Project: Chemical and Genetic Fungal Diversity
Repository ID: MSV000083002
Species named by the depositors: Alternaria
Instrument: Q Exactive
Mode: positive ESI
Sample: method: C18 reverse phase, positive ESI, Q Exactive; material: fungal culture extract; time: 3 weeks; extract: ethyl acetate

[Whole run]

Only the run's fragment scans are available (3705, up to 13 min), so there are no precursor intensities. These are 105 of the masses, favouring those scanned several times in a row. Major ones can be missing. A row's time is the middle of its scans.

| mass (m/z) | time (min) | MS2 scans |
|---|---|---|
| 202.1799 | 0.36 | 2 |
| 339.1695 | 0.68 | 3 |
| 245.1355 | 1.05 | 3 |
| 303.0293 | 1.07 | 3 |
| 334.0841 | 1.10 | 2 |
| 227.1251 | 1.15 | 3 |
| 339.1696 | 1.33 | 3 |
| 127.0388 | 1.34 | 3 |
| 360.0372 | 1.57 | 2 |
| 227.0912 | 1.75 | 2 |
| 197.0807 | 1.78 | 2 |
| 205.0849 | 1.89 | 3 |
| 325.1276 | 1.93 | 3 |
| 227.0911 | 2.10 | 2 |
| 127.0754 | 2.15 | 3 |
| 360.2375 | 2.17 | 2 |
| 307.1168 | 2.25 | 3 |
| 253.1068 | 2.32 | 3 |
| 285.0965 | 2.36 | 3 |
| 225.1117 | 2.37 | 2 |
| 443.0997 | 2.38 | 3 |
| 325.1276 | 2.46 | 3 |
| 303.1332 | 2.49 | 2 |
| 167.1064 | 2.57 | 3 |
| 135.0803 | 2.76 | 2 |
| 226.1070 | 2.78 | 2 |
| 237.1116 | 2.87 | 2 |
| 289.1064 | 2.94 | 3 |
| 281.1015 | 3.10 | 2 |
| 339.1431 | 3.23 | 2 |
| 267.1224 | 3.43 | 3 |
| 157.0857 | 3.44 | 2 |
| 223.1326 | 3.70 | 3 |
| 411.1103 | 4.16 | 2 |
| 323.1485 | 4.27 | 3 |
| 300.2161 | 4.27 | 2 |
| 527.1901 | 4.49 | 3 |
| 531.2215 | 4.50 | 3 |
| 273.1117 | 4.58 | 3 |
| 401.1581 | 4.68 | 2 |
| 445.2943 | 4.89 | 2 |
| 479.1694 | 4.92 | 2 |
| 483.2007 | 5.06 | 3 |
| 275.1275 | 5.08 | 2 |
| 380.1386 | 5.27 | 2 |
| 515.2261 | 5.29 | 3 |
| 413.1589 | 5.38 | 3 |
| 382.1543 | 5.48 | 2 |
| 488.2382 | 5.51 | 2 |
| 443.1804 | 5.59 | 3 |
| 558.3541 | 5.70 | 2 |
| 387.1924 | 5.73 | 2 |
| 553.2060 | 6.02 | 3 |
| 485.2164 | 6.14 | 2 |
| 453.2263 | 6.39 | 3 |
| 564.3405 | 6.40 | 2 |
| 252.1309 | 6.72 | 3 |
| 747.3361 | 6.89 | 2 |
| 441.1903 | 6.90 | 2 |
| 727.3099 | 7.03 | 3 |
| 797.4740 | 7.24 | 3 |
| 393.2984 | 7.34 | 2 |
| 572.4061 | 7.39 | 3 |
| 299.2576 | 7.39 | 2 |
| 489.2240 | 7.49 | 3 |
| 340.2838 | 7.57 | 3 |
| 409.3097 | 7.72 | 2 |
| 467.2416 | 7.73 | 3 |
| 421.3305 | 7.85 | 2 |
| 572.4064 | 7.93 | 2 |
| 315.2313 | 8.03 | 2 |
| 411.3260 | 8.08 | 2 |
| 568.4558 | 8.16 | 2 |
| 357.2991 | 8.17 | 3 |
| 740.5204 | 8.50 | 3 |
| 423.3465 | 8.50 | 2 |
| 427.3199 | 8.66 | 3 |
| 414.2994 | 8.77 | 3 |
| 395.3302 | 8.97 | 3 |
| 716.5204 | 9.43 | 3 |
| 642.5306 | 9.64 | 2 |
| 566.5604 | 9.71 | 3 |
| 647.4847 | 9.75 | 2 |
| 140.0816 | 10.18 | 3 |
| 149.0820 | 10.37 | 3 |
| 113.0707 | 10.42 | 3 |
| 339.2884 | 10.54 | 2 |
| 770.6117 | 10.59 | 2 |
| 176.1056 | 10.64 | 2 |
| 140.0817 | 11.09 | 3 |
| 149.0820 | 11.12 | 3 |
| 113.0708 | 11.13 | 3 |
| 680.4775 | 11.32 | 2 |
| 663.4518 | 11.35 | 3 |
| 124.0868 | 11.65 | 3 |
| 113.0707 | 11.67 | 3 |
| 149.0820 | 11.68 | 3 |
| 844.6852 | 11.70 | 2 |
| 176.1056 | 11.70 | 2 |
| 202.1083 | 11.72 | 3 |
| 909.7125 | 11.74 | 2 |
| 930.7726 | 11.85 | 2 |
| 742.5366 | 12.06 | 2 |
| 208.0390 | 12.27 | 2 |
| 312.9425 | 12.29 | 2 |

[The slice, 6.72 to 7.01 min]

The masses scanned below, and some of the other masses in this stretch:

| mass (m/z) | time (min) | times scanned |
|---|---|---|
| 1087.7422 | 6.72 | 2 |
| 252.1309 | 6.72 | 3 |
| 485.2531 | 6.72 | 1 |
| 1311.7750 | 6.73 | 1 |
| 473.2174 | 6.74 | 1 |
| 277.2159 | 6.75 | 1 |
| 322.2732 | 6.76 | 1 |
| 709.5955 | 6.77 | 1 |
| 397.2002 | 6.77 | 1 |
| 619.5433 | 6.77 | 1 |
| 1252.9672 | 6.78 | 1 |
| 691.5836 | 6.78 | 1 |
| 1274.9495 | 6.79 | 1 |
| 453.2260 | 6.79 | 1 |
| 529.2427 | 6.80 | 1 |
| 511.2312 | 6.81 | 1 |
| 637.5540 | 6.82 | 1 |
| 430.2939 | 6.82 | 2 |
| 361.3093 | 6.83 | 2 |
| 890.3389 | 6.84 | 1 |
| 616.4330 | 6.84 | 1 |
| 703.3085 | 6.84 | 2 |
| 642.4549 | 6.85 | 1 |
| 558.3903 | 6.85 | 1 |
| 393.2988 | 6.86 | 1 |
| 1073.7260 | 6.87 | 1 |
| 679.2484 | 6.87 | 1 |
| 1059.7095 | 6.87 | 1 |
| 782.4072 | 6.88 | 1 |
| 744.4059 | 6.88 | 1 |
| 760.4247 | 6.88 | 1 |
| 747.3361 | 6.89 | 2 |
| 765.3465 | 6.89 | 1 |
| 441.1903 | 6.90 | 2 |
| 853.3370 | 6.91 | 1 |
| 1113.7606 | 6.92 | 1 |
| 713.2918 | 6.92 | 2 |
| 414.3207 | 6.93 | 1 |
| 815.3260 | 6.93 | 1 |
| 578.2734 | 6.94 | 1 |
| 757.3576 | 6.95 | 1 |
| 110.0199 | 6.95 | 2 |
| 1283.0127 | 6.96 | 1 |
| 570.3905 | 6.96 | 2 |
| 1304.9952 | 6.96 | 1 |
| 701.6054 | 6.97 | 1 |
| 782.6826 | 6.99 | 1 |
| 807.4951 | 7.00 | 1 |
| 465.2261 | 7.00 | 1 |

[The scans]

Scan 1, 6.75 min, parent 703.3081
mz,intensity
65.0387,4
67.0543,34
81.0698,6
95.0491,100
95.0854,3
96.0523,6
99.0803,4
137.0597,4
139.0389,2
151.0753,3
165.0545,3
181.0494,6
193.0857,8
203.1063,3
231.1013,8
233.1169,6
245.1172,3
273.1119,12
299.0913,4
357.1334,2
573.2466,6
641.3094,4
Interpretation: Tentative formulas, best first: C33H52O14P+, score 0.60; C40H47O11+, score 0.27; C38H48NaO11+, score 0.10. If right, neutral C33H51O14P, [M+H]+. Under C33H52O14P+: assigned ions: 95.0491 C6H7O+, 67.0543 C5H7+. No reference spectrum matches.

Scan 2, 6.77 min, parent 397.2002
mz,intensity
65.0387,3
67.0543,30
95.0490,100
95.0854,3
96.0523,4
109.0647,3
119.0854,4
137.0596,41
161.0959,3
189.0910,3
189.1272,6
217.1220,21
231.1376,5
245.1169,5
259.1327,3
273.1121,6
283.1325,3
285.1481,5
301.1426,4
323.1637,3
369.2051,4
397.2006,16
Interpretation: Peaks explained: 137.0596 C8H9O2+, 95.0490 C6H7O+, 67.0543 C5H7+. Best ion formula, uncertain: C24H29O5+.

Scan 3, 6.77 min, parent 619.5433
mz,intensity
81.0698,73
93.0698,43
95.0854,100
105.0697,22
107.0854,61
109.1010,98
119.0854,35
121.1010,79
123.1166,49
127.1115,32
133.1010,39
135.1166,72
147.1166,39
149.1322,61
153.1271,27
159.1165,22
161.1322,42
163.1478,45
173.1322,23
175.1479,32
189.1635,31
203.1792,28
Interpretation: Fragment formulas: 121.1010 C9H13+, 109.1010 C8H13+, 95.0854 C7H11+. Level 4: C43H71O2+.

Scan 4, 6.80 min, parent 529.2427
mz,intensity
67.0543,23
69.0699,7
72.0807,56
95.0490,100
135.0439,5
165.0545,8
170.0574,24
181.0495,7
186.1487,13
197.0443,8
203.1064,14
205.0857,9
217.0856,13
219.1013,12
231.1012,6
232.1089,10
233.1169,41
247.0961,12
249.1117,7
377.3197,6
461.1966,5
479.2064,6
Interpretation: Peaks explained: 233.1169 C14H17O3+, 219.1013 C13H15O3+, 217.0856 C13H13O3+, 203.1064 C13H15O2+, 95.0490 C6H7O+, 67.0543 C5H7+. Ion C29H37O9+, likely [M+H]+ of C29H36O9; structure open.

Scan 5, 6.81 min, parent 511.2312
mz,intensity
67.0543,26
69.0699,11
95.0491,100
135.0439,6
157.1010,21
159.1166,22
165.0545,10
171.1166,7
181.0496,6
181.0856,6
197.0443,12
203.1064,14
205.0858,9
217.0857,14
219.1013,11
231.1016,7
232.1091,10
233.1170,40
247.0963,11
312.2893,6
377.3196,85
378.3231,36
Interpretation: Best ion formula, uncertain: C29H35O8+. This ion alone may not settle the call.

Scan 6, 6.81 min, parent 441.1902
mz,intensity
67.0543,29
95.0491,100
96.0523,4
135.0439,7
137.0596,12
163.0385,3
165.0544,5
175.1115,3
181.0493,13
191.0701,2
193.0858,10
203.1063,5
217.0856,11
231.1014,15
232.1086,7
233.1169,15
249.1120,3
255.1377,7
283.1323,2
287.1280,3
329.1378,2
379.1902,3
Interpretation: Assigned product ions: 233.1169 C14H17O3+, 231.1014 C14H15O3+, 95.0491 C6H7O+, 67.0543 C5H7+. Ion C25H29O7+, likely [M+H]+ of C25H28O7; structure open.

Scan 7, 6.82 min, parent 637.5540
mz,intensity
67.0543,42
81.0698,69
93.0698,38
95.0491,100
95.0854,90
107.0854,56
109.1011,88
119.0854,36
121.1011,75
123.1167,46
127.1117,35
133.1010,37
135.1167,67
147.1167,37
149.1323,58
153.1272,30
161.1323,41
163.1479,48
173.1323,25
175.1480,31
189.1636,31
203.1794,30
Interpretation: Peaks explained: 135.1167 C10H15+, 121.1011 C9H13+, 109.1011 C8H13+, 95.0854 C7H11+, 95.0491 C6H7O+, 81.0698 C6H9+. Best formula C43H72O3 as [M+H]+; not identified further.

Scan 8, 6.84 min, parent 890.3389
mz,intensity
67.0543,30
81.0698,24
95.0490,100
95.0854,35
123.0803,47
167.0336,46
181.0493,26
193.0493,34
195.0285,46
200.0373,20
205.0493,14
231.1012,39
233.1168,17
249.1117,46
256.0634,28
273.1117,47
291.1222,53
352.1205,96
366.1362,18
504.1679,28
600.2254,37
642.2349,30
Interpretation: Small ions: 123.0803 C8H11O+, 95.0854 C7H11+, 95.0490 C6H7O+, 81.0698 C6H9+, 67.0543 C5H7+. No formula scored well. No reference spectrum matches.

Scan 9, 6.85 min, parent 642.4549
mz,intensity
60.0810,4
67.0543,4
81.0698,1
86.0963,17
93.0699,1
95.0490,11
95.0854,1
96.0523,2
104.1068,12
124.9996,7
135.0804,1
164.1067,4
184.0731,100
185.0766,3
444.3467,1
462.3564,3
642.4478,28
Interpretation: Small ions: 104.1068 C5H14NO+, 95.0490 C6H7O+, 86.0963 C5H12N+. No formula scored well. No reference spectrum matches.

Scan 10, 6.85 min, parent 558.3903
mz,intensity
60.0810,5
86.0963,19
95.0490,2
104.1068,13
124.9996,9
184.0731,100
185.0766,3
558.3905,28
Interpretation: Assigned ions: 184.0731 C5H15NO4P+, 124.9996 C2H6O4P+, 104.1068 C5H14NO+, 86.0963 C5H12N+. Likely the lipid LPC 22:2 or its isomer PC O-22:2 (C30H58NO7P, [M+H-H2O]+).

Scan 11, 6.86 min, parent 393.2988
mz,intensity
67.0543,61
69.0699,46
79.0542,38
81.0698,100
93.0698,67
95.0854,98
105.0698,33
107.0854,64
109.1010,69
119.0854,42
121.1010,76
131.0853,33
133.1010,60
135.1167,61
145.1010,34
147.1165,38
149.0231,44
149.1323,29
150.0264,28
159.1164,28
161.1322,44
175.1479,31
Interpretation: Ion formula C24H41O4+; adduct and structure open.

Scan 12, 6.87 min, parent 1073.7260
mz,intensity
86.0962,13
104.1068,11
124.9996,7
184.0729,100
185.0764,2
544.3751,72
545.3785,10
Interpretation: Small ions: 104.1068 C5H14NO+, 86.0962 C5H12N+. No formula scored well. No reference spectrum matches.

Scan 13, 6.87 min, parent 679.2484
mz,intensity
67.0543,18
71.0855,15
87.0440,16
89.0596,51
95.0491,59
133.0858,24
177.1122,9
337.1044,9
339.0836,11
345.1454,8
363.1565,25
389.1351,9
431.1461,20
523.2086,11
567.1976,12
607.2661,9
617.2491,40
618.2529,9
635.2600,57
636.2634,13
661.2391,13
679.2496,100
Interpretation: Precursor loses H2O to 661.2391, CO2 to 635.2600. Small ions: 133.0858 C6H13O3+, 95.0491 C6H7O+, 89.0596 C4H9O2+, 87.0440 C4H7O2+, 67.0543 C5H7+. Often a marker: 133.0858 (polyethylene glycol unit), 89.0596 (polyethylene glycol unit); isomers are possible. No formula scored well. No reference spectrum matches.

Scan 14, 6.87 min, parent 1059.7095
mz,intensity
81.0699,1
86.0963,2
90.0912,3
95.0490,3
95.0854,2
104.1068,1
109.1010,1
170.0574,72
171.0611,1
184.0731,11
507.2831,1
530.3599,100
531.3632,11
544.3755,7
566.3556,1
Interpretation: Best ion formula, uncertain: C62H100NaO12+. Some main peaks are unassigned, so the spectrum may be mixed.

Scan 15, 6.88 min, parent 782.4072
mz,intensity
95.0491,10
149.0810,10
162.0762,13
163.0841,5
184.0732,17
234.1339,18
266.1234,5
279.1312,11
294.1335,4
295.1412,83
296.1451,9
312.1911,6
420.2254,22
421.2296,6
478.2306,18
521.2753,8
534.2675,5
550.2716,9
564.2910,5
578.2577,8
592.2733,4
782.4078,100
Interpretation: Small ions: 162.0762 C6H12NO4+, 149.0810 C6H13O4+, 95.0491 C6H7O+. No formula scored well. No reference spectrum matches.

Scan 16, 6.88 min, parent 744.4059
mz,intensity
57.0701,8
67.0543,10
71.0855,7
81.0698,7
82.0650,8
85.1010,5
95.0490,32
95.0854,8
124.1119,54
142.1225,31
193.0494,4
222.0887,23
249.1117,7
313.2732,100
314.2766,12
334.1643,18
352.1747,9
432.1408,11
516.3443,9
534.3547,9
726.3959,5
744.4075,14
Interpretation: Small ions: 142.1225 C8H16NO+, 124.1119 C8H14N+, 95.0490 C6H7O+, 67.0543 C5H7+, 57.0701 C4H9+. Tentative formulas, best first: C39H58N3O11+, score 0.20. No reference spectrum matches.

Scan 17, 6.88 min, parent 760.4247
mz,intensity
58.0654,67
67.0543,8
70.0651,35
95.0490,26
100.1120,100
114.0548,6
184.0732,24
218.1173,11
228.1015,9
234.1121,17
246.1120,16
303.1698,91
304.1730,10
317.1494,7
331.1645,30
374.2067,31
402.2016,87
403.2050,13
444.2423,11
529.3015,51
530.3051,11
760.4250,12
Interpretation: Small ions: 100.1120 C6H14N+, 95.0490 C6H7O+, 70.0651 C4H8N+, 67.0543 C5H7+, 58.0654 C3H8N+. Often a marker: 70.0651 (proline immonium); isomers are possible. No formula scored well. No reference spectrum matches.

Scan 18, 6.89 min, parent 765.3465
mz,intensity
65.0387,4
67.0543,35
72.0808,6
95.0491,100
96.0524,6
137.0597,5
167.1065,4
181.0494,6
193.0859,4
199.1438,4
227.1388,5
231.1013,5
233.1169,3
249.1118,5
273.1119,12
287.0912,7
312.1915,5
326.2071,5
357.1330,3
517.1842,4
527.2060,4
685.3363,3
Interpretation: Small ions: 95.0491 C6H7O+, 72.0808 C4H10N+, 67.0543 C5H7+. No formula scored well. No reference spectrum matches.

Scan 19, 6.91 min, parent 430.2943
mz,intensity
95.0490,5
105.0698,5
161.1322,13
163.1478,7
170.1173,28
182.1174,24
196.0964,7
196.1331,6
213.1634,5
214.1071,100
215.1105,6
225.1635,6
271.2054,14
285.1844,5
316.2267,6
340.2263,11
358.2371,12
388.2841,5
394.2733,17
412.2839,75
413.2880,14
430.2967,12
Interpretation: Level 2: C26H39NO4 | [M+H]+ | CCC(C)c1c(O)c(C(=O)C2C3C(C)CC(C)CC3C=CC2C2(C)OC2C)c(O)n1C

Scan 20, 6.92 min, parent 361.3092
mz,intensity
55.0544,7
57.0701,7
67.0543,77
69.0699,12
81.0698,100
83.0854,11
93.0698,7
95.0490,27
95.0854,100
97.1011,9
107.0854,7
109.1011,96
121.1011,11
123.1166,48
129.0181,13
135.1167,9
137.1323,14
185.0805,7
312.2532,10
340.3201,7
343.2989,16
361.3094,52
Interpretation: Precursor loses H2O to 343.2989. Assigned ions: 109.1011 C8H13+, 95.0854 C7H11+, 81.0698 C6H9+, 67.0543 C5H7+. Tentatively the lipid FA 24:4 (C24H40O2, [M+H]+).

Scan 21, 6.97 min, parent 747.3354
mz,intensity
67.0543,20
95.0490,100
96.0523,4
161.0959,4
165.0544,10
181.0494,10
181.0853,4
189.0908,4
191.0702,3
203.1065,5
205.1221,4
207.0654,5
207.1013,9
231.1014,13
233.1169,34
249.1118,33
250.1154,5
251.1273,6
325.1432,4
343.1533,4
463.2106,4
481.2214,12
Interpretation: Peaks explained: 249.1118 C14H17O4+, 233.1169 C14H17O3+, 95.0490 C6H7O+, 67.0543 C5H7+. Best ion formula, uncertain: C42H51O12+.

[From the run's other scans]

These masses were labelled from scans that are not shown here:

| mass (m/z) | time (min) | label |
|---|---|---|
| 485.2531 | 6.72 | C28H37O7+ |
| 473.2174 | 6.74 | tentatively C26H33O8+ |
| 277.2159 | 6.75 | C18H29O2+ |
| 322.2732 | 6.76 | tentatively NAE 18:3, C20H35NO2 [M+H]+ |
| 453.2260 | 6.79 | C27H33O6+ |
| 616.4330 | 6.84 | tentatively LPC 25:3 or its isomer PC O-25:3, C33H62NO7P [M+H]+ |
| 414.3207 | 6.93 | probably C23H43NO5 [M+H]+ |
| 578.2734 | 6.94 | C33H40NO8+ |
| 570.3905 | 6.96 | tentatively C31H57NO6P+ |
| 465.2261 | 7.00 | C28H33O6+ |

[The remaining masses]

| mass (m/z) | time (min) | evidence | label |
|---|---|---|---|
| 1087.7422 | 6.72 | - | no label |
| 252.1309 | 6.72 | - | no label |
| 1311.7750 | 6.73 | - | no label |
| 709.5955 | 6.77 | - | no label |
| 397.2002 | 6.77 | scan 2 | tentatively C24H29O5+ |
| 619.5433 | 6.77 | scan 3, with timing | probably [M+H-H2O]+ of the molecule that gives 637.5540 (C43H72O3) |
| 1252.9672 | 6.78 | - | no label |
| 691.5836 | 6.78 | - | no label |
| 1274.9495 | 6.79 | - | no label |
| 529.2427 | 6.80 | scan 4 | probably C29H36O9 [M+H]+ |
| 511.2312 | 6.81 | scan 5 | tentatively C29H35O8+ |
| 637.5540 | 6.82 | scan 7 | probably C43H72O3 [M+H]+ |
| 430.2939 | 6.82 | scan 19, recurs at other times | putatively CCC(C)c1c(O)c(C(=O)C2C3C(C)CC(C)CC3C=CC2C2(C)OC2C)c(O)n1C, C26H39NO4 [M+H]+ (perhaps background, or a peak's tail) |
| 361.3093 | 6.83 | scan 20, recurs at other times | tentatively FA 24:4, C24H40O2 [M+H]+ (perhaps background, or a peak's tail) |
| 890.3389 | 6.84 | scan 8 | no label |
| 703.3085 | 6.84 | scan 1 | no label |
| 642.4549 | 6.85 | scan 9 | no label |
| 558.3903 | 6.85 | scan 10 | likely LPC 22:2 or its isomer PC O-22:2, C30H58NO7P [M+H-H2O]+ |
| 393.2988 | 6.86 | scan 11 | C24H41O4+ |
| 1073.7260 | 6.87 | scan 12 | no label |
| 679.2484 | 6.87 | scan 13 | no label |
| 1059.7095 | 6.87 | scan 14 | tentatively C62H100NaO12+ (the spectrum may be mixed) |
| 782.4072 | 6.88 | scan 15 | no label |
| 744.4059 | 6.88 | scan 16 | no label |
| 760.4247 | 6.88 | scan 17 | no label |
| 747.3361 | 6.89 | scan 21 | tentatively C42H51O12+ |
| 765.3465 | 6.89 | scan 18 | no label |
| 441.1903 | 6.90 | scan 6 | probably C25H28O7 [M+H]+ |
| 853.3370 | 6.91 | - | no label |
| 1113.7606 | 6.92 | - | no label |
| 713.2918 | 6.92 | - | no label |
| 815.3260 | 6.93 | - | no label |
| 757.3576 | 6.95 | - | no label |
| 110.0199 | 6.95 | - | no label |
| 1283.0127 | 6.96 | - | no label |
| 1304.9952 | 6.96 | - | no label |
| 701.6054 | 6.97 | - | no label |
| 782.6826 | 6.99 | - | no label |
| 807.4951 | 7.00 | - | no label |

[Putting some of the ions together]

- At 6.82 min, 2 masses probably come from one molecule, C43H72O3: 637.5540 [M+H]+ and 619.5433 [M+H-H2O]+.